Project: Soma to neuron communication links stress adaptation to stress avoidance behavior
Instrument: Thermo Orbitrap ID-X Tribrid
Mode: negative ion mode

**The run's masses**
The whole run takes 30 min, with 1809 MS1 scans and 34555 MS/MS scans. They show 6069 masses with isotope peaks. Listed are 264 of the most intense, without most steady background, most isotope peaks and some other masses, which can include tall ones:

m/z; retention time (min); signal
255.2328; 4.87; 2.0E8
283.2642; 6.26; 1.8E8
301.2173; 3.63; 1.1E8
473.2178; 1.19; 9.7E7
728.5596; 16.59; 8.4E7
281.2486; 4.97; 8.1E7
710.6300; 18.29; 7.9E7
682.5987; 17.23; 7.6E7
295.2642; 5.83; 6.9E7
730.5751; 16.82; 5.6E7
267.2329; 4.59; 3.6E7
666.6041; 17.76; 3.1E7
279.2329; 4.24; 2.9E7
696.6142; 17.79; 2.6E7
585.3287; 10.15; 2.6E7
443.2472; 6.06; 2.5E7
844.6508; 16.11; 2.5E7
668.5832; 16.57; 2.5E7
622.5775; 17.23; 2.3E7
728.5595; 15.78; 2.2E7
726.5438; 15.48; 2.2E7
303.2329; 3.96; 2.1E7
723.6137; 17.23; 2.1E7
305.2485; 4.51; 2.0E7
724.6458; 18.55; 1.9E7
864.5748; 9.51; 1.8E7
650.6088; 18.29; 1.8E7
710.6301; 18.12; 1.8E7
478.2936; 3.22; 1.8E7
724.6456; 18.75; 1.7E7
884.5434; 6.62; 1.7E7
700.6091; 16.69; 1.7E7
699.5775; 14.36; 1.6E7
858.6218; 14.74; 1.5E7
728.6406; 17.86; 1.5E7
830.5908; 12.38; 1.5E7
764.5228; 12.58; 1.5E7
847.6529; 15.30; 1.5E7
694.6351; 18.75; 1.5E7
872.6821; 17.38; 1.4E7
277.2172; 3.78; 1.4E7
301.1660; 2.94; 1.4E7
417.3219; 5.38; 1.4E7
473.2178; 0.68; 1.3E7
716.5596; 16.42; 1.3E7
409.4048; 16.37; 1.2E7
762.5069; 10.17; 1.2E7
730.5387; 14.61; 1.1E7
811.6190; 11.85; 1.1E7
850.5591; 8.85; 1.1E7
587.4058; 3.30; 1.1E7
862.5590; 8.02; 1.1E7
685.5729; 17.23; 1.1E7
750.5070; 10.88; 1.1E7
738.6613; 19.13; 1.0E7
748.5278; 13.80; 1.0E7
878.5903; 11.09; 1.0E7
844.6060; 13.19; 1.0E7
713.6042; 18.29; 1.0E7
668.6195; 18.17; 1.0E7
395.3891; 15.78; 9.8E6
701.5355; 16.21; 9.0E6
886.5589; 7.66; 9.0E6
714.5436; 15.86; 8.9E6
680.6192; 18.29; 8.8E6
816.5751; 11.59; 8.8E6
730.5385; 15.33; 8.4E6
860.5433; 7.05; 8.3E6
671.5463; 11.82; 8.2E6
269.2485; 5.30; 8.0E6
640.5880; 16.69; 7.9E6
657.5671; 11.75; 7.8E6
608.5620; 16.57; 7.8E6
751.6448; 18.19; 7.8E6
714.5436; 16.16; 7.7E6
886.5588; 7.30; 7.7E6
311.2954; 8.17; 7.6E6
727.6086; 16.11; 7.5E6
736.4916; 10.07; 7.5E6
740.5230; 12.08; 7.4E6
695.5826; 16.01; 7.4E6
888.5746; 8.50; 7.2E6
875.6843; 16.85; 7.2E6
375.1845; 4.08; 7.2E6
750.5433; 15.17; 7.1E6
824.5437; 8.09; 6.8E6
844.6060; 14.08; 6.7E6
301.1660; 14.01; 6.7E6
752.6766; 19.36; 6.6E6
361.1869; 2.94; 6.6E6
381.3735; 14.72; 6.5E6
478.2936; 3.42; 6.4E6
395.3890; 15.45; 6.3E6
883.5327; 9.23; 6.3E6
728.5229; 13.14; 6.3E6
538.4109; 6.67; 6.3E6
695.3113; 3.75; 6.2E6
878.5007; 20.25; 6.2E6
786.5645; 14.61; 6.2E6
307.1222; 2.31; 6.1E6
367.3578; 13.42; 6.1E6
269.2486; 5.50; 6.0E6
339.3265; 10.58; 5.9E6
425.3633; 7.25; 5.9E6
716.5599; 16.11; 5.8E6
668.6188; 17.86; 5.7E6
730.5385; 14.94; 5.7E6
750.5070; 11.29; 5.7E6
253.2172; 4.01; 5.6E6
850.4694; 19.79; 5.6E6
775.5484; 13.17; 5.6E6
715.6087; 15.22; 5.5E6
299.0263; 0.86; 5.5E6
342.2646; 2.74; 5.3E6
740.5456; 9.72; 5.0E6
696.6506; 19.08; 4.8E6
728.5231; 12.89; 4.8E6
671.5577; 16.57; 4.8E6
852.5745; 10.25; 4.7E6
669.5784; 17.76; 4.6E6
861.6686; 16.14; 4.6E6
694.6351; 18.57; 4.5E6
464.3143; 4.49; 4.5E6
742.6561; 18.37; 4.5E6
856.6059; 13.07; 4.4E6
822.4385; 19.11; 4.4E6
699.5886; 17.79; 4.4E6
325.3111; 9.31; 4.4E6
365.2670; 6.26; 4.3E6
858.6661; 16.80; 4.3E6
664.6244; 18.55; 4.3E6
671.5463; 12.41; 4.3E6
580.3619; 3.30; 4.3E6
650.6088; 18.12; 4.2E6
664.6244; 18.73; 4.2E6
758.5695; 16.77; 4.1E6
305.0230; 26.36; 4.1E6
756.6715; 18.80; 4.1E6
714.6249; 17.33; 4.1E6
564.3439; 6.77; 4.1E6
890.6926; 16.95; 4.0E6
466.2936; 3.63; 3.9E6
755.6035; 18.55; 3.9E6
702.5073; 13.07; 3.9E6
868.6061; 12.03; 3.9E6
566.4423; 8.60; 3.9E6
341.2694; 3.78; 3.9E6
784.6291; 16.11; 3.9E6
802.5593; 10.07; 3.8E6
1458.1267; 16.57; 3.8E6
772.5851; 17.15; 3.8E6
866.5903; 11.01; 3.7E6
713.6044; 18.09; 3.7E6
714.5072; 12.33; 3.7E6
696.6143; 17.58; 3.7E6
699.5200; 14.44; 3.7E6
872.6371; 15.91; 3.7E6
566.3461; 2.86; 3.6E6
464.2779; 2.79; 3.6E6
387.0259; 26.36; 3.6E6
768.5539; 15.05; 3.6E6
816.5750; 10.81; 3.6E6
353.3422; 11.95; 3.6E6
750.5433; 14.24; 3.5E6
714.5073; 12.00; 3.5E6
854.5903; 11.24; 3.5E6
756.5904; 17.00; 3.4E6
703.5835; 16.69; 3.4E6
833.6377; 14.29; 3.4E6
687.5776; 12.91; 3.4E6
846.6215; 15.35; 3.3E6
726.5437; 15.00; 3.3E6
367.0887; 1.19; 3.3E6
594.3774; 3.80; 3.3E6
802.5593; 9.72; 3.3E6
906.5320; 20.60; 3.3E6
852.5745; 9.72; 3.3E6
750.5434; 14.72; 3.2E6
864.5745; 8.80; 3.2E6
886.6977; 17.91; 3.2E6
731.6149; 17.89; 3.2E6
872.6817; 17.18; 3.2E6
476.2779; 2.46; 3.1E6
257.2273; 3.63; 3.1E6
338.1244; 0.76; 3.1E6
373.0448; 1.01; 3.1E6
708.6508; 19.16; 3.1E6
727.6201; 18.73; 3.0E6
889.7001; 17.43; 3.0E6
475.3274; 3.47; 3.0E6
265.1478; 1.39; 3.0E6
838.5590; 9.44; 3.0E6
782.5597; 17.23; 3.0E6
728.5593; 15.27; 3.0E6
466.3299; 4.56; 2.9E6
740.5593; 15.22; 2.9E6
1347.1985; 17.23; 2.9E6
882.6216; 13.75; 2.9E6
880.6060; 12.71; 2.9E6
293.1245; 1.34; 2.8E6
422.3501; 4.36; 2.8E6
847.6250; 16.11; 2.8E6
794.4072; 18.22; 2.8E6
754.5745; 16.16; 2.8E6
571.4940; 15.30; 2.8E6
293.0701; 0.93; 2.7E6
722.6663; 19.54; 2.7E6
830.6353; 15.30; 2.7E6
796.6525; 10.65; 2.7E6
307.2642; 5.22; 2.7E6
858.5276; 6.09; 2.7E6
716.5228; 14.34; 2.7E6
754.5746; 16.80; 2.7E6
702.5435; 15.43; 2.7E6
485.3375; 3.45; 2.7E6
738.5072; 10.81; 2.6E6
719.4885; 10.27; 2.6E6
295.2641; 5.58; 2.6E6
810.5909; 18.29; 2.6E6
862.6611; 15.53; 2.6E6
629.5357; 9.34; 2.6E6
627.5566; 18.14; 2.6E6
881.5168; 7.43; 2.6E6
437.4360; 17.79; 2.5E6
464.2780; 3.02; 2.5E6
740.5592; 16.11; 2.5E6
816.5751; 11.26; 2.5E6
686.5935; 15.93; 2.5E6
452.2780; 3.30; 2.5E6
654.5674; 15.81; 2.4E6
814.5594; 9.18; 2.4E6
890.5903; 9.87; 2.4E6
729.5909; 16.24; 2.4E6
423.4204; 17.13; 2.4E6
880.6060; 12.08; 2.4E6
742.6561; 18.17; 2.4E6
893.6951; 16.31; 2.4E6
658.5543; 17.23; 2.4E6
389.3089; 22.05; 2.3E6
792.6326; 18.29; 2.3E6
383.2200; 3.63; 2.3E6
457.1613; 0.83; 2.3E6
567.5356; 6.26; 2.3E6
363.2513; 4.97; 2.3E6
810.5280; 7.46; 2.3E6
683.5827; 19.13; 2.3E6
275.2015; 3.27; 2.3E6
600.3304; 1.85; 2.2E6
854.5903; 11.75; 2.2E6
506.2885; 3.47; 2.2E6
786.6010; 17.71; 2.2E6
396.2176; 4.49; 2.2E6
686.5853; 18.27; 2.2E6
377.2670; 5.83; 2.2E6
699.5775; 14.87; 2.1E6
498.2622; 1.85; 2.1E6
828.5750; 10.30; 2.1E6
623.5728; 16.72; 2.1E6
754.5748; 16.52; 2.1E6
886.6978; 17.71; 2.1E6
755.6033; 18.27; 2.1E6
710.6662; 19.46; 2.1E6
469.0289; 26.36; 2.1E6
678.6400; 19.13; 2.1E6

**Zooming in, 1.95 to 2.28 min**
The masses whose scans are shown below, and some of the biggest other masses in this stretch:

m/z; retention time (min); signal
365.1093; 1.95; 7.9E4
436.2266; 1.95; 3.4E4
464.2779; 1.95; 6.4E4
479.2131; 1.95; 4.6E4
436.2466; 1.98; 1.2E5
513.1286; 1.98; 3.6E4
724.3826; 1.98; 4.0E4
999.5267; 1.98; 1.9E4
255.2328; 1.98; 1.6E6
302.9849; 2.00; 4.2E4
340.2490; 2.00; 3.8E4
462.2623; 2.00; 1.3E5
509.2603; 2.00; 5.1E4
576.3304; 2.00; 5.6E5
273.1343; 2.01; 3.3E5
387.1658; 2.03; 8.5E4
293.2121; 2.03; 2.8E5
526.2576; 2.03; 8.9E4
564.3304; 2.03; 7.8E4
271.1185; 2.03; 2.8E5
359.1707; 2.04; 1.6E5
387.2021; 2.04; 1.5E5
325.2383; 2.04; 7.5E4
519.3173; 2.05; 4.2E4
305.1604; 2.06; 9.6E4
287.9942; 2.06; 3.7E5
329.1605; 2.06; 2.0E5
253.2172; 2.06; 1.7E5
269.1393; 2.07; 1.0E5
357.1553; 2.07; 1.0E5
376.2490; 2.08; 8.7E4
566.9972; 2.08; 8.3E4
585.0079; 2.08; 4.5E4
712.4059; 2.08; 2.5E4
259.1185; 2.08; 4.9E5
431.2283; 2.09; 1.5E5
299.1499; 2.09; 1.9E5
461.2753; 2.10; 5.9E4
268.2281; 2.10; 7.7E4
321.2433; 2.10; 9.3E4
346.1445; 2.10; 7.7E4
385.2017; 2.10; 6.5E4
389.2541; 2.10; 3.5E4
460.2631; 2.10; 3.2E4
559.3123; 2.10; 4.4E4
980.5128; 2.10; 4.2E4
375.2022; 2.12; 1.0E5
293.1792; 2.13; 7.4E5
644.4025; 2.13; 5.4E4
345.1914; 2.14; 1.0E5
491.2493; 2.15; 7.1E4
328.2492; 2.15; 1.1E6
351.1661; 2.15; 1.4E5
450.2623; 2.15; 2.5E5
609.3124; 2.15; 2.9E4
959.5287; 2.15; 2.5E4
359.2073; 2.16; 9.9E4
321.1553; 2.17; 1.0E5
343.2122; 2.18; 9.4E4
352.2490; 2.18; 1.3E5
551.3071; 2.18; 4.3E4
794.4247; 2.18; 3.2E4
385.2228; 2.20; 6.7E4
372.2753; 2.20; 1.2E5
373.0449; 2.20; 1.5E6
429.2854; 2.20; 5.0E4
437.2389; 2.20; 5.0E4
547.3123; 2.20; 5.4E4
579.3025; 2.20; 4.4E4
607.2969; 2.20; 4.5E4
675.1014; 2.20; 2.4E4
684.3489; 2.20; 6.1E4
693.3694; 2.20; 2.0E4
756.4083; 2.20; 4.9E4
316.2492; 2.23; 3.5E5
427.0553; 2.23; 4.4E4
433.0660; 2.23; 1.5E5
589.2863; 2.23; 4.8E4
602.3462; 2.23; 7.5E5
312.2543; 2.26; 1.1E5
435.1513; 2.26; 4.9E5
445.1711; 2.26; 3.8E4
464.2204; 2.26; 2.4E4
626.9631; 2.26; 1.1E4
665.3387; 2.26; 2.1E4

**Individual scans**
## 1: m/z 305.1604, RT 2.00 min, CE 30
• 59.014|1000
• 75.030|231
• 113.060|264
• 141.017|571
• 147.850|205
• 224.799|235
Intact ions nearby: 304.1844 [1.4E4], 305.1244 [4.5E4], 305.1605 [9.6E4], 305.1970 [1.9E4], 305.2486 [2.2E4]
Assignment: Tentative composition C14H25O7-. A better scan would help confirm this. The spectrum may be mixed.
Peak assignments:
- 113.060 C6H9O2-
- 59.014 C2H3O2-

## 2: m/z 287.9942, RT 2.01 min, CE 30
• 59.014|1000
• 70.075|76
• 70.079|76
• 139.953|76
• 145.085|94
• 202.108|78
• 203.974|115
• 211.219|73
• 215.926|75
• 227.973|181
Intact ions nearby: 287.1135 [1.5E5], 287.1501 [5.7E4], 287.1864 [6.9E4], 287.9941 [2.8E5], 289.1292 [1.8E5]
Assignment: Losses from the precursor: C2H4O2 to 227.973. Candidate ion formulas, none certain: C6H11NO8PS- 0.20; C8H8N3O5P2- 0.20.

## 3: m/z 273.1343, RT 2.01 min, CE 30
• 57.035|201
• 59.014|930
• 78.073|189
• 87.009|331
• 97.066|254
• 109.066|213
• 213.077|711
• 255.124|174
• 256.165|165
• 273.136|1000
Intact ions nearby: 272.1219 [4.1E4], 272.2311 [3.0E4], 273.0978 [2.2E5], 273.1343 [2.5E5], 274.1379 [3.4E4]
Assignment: Composition C13H21O6-; not identified further.
Peak assignments:
- 273.136 C13H21O6- (precursor)
- 255.124 C13H19O5- (loss of H2O)
- 213.077 C10H13O5- (loss of C3H8O)
- 109.066 C7H9O-
- 97.066 C6H9O-
- 87.009 C3H3O3-
- 59.014 C2H3O2-
- 57.035 C3H5O-

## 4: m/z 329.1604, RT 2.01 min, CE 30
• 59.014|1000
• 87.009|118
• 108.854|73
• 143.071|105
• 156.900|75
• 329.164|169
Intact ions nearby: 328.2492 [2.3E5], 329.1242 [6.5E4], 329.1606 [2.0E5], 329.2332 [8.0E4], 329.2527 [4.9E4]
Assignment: Tentative composition C16H25O7-. A better scan would help confirm this. The spectrum may be mixed.
Peak assignments:
- 329.164 C16H25O7- (precursor)
- 143.071 C7H11O3-
- 87.009 C3H3O3-
- 59.014 C2H3O2-

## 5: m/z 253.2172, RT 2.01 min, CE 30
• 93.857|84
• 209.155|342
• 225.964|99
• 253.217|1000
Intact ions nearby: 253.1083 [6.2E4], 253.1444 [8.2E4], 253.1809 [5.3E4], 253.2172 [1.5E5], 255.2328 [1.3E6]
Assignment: Likely formula C16H30O2 ([M-H]-, ion C16H29O2-). The spectrum may be mixed.
Peak assignments:
- 253.217 C16H29O2- (precursor)
- 209.155 C13H21O2- (loss of C3H8)

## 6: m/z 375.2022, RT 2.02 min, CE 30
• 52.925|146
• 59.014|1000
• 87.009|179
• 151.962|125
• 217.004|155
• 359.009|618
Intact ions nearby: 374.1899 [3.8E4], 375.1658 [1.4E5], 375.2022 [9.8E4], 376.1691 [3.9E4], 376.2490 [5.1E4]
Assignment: Composition C18H31O8-; not identified further. A better scan would help confirm this. The spectrum may be mixed.
Peak assignments:
- 87.009 C3H3O3-
- 59.014 C2H3O2-

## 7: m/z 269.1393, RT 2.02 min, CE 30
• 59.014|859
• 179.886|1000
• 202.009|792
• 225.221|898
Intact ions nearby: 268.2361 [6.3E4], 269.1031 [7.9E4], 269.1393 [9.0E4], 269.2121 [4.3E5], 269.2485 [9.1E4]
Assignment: Tentative composition C14H21O5-. A better scan would help confirm this. The spectrum may be mixed.

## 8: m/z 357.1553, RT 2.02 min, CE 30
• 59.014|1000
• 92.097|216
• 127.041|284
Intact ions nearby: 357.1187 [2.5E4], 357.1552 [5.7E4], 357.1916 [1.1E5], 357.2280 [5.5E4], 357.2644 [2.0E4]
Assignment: Tentative composition C17H25O8-. The spectrum may be mixed.
Peak assignments:
- 127.041 C6H7O3-
- 59.014 C2H3O2-

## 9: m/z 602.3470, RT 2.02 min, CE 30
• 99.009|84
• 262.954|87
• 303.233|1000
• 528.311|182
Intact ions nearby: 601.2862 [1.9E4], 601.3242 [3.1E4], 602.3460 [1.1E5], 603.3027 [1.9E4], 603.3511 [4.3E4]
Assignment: Likely the lipid LPC 20:4 (C28H50NO7P, [M+CH3COO]-). A better scan would help confirm this.
Peak assignments:
- 303.233 C20H31O2-
- 99.009 C4H3O3-

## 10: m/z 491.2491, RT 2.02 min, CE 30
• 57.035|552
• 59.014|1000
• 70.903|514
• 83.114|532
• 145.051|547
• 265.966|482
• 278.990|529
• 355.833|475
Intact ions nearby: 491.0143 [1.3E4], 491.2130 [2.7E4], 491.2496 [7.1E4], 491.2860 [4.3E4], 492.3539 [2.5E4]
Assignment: Tentative composition C23H39O11-. Another ion of the same compound would help confirm this. Some main peaks are unassigned, so the spectrum may be mixed. The spectrum may be mixed.

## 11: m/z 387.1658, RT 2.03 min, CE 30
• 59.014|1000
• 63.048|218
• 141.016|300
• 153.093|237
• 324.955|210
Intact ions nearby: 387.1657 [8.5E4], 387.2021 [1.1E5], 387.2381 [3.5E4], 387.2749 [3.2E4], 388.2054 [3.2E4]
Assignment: Tentative composition C18H27O9-. The spectrum may be mixed.
Peak assignments:
- 153.093 C9H13O2-
- 59.014 C2H3O2-

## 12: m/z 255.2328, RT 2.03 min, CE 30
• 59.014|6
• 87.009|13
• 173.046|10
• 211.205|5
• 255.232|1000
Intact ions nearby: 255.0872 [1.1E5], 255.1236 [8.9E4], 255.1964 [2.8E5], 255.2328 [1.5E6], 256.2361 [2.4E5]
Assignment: Tentative composition C16H31O2-. A better scan would help confirm this.

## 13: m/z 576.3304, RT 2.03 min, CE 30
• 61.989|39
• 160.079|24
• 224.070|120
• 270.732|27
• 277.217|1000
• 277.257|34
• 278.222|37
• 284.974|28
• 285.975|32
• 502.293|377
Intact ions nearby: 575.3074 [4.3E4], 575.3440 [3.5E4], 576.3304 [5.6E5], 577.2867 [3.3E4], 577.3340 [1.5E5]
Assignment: Likely formula C26H48NO7P ([M+CH3COO]-, ion C28H51NO9P-). A better scan would help confirm this.
Peak assignments:
- 502.293 C25H45NO7P- (loss of C3H6O2)
- 277.217 C18H29O2-
- 224.070 C7H15NO5P-

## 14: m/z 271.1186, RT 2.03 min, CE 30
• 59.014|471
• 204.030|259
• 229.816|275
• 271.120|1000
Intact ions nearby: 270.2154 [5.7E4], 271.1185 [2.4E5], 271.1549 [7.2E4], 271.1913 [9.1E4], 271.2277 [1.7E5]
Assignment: Composition C13H19O6-; not identified further. A better scan would help confirm this. The spectrum may be mixed.

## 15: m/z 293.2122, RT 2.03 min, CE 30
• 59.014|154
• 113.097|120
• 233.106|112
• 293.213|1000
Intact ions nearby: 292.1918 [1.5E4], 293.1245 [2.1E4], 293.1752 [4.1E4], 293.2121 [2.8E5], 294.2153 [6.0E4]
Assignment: Tentative composition C18H29O3-.
Peak assignments:
- 293.213 C18H29O3- (precursor)
- 113.097 C7H13O-
- 59.014 C2H3O2-

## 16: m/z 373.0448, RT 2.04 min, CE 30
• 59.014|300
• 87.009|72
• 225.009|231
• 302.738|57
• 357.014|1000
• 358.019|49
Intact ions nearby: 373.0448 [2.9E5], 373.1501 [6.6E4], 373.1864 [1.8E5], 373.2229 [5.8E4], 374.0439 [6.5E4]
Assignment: Candidate ion formulas, none certain: C12H13N4O8S- 0.14. The spectrum may be mixed.

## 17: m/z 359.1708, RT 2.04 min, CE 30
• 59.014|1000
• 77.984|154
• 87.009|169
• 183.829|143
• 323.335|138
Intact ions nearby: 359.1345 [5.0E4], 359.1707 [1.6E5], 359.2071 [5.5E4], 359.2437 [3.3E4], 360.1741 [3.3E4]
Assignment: Tentative composition C17H27O8-. The spectrum may be mixed.
Peak assignments:
- 87.009 C3H3O3-
- 59.014 C2H3O2-

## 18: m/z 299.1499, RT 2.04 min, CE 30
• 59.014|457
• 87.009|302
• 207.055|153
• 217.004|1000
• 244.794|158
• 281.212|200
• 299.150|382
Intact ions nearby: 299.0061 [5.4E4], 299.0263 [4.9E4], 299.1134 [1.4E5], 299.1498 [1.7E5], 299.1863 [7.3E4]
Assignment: Tentative composition C15H23O6-. Another ion of the same compound would help confirm this. The spectrum may be mixed.

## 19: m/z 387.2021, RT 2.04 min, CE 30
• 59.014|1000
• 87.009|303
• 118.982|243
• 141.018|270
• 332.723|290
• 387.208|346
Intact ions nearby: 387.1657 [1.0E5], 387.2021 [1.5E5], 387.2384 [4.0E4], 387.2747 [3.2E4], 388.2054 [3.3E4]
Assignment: Tentative composition C19H31O8-. The spectrum may be mixed.
Peak assignments:
- 87.009 C3H3O3-
- 59.014 C2H3O2-

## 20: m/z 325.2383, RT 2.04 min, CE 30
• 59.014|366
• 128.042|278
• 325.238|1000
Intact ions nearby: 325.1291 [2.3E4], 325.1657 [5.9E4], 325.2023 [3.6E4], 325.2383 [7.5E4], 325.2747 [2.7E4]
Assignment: Tentative composition C19H33O4-. A better scan would help confirm this. The spectrum may be mixed.
Peak assignments:
- 325.238 C19H33O4- (precursor)
- 59.014 C2H3O2-

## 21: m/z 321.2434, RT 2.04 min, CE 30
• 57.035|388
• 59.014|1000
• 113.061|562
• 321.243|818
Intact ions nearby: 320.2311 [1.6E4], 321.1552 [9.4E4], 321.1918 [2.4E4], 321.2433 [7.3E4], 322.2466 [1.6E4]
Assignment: Likely formula C20H34O3 ([M-H]-, ion C20H33O3-). The spectrum may be mixed.
Peak assignments:
- 321.243 C20H33O3- (precursor)
- 113.061 C6H9O2-
- 59.014 C2H3O2-
- 57.035 C3H5O-

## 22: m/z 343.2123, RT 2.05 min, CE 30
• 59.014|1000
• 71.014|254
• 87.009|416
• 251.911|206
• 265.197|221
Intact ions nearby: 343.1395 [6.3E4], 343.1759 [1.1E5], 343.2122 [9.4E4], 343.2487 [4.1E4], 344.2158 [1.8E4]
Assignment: Composition C18H31O6-; not identified further.
Peak assignments:
- 87.009 C3H3O3-
- 71.014 C3H3O2-
- 59.014 C2H3O2-

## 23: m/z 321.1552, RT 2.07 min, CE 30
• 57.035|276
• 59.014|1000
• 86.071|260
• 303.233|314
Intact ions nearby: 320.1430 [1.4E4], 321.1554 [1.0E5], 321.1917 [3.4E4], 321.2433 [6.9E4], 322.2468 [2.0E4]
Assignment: Composition C14H25O8-; not identified further.
Peak assignments:
- 59.014 C2H3O2-
- 57.035 C3H5O-

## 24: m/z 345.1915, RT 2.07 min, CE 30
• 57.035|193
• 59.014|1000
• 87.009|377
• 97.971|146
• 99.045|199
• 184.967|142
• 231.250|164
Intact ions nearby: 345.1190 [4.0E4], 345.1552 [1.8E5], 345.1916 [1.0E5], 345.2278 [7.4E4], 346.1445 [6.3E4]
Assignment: Composition C17H29O7-; not identified further.
Peak assignments:
- 99.045 C5H7O2-
- 87.009 C3H3O3-
- 59.014 C2H3O2-
- 57.035 C3H5O-

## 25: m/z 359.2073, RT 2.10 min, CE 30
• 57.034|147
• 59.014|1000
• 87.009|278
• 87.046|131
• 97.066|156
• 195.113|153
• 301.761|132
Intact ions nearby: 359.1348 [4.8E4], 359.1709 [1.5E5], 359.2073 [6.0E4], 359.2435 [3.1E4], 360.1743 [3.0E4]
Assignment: Composition C18H31O7-; not identified further.
Peak assignments:
- 97.066 C6H9O-
- 87.046 C4H7O2-
- 87.009 C3H3O3-
- 59.014 C2H3O2-
- 57.034 C3H5O-

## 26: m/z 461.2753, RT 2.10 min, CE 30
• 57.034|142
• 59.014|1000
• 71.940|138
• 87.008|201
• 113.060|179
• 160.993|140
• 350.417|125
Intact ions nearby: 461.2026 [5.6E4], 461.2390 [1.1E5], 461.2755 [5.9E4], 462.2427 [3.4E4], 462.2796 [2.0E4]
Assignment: Candidate ion formulas, none certain: C23H41O9- 0.93. Under C23H41O9-: assigned ions: 113.060 C6H9O2-, 87.008 C3H3O3-, 59.014 C2H3O2-, 57.034 C3H5O-. The spectrum may be mixed.

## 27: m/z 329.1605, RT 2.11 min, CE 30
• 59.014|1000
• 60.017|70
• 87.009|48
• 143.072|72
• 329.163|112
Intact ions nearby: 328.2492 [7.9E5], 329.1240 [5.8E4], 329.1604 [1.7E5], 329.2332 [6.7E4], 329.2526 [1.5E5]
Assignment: Composition C16H25O7-; not identified further. Another ion of the same compound would help confirm this.
Peak assignments:
- 329.163 C16H25O7- (precursor)
- 143.072 C7H11O3-
- 87.009 C3H3O3-
- 59.014 C2H3O2-

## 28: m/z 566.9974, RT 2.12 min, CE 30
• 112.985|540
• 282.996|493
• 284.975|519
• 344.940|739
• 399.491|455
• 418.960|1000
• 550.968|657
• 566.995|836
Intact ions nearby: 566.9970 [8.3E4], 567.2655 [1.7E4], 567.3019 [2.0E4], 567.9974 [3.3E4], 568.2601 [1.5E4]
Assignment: Reads as inorganic or metal-containing ion.

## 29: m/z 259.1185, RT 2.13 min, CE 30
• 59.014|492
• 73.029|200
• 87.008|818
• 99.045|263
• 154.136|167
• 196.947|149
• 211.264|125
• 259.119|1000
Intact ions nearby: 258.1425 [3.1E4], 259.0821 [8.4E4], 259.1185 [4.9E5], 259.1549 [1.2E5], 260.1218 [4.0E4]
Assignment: Composition C12H19O6-; not identified further.
Peak assignments:
- 259.119 C12H19O6- (precursor)
- 99.045 C5H7O2-
- 87.008 C3H3O3-
- 73.029 C3H5O2-
- 59.014 C2H3O2-

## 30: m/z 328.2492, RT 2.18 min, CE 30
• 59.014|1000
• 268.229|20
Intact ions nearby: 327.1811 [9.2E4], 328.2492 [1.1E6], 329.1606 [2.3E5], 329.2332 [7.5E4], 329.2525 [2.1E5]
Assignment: Composition C18H34NO4-; not identified further.
Peak assignments:
- 59.014 C2H3O2-

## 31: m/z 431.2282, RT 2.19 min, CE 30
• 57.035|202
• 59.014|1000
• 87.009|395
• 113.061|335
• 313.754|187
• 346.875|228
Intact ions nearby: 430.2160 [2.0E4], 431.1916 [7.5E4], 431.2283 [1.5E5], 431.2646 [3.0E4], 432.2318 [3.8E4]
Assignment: Composition C21H35O9-; not identified further.
Peak assignments:
- 113.061 C6H9O2-
- 87.009 C3H3O3-
- 59.014 C2H3O2-
- 57.035 C3H5O-

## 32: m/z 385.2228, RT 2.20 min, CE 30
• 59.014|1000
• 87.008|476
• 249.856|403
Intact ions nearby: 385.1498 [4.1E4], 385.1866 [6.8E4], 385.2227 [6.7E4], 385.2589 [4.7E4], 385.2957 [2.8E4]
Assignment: Composition C20H33O7-; not identified further.
Peak assignments:
- 87.008 C3H3O3-
- 59.014 C2H3O2-

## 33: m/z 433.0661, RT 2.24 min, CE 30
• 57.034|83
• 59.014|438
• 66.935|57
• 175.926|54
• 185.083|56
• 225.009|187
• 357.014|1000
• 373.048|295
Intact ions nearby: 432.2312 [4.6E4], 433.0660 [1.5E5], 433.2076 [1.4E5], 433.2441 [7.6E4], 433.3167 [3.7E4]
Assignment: Unassigned. The spectrum may be mixed.

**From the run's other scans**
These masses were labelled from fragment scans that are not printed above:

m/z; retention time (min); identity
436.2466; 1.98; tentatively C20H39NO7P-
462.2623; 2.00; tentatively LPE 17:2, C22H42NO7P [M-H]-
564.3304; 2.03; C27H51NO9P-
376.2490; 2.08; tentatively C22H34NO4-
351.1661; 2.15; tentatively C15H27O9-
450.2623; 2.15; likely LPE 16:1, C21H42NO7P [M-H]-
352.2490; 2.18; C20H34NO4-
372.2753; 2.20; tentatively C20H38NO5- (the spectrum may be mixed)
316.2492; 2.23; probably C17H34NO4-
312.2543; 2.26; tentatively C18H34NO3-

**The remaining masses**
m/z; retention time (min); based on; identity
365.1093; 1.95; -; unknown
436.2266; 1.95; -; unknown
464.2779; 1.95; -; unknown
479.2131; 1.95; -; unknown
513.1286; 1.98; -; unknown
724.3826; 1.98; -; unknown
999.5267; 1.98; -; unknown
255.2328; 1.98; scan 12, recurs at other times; tentatively C16H31O2- (perhaps background, or a peak's tail)
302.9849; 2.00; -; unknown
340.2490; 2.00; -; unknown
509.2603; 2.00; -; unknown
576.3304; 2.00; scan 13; probably C26H48NO7P [M+CH3COO]-
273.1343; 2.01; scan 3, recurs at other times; C13H21O6- (perhaps background, or a peak's tail)
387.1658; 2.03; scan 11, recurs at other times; tentatively C18H27O9- (the spectrum may be mixed) (perhaps background, or a peak's tail)
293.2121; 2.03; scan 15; tentatively C18H29O3-
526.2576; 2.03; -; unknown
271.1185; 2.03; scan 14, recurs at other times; probably C13H19O6- (the spectrum may be mixed) (perhaps background, or a peak's tail)
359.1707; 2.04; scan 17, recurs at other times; tentatively C17H27O8- (the spectrum may be mixed) (perhaps background, or a peak's tail)
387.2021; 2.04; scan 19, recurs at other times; tentatively C19H31O8- (the spectrum may be mixed) (perhaps background, or a peak's tail)
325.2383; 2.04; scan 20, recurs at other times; tentatively C19H33O4- (the spectrum may be mixed) (perhaps background, or a peak's tail)
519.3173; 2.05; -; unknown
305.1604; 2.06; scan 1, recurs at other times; tentatively C14H25O7- (the spectrum may be mixed) (perhaps background, or a peak's tail)
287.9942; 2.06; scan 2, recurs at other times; unknown (perhaps background, or a peak's tail)
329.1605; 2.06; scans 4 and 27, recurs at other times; tentatively C16H25O7- (the spectrum may be mixed) (perhaps background, or a peak's tail)
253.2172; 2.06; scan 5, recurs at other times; probably C16H30O2 [M-H]- (the spectrum may be mixed) (perhaps background, or a peak's tail)
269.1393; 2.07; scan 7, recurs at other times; tentatively C14H21O5- (the spectrum may be mixed) (perhaps background, or a peak's tail)
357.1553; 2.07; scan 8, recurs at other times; tentatively C17H25O8- (the spectrum may be mixed) (perhaps background, or a peak's tail)
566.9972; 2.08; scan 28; probably an inorganic or metal-containing ion
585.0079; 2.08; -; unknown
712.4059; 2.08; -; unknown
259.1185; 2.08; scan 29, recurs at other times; C12H19O6- (perhaps background, or a peak's tail)
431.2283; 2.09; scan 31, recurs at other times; C21H35O9- (perhaps background, or a peak's tail)
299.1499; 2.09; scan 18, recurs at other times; tentatively C15H23O6- (the spectrum may be mixed) (perhaps background, or a peak's tail)
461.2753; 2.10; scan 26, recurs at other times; unknown (perhaps background, or a peak's tail)
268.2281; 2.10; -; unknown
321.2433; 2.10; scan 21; probably C20H34O3 [M-H]- (the spectrum may be mixed)
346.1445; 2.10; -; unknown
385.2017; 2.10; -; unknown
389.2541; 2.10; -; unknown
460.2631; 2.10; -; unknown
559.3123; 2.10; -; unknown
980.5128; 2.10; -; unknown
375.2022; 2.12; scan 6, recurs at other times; probably C18H31O8- (the spectrum may be mixed) (perhaps background, or a peak's tail)
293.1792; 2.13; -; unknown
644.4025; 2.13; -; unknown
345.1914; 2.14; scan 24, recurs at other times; C17H29O7- (perhaps background, or a peak's tail)
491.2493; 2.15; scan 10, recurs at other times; tentatively C23H39O11- (the spectrum may be mixed) (perhaps background, or a peak's tail)
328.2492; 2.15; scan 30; C18H34NO4-
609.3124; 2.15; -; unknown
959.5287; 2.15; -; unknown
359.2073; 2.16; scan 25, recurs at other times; C18H31O7- (perhaps background, or a peak's tail)
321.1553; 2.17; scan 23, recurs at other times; C14H25O8- (perhaps background, or a peak's tail)
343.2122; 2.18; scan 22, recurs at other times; C18H31O6- (perhaps background, or a peak's tail)
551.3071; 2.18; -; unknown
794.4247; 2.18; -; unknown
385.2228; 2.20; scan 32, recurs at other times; C20H33O7- (perhaps background, or a peak's tail)
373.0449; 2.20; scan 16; unknown
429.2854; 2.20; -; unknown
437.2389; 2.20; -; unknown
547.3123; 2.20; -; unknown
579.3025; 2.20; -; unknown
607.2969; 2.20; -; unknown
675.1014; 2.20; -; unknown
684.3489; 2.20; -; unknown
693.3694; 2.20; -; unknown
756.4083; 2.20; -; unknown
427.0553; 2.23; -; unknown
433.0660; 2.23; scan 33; unknown
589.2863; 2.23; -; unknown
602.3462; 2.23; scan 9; likely LPC 20:4, C28H50NO7P [M+CH3COO]-
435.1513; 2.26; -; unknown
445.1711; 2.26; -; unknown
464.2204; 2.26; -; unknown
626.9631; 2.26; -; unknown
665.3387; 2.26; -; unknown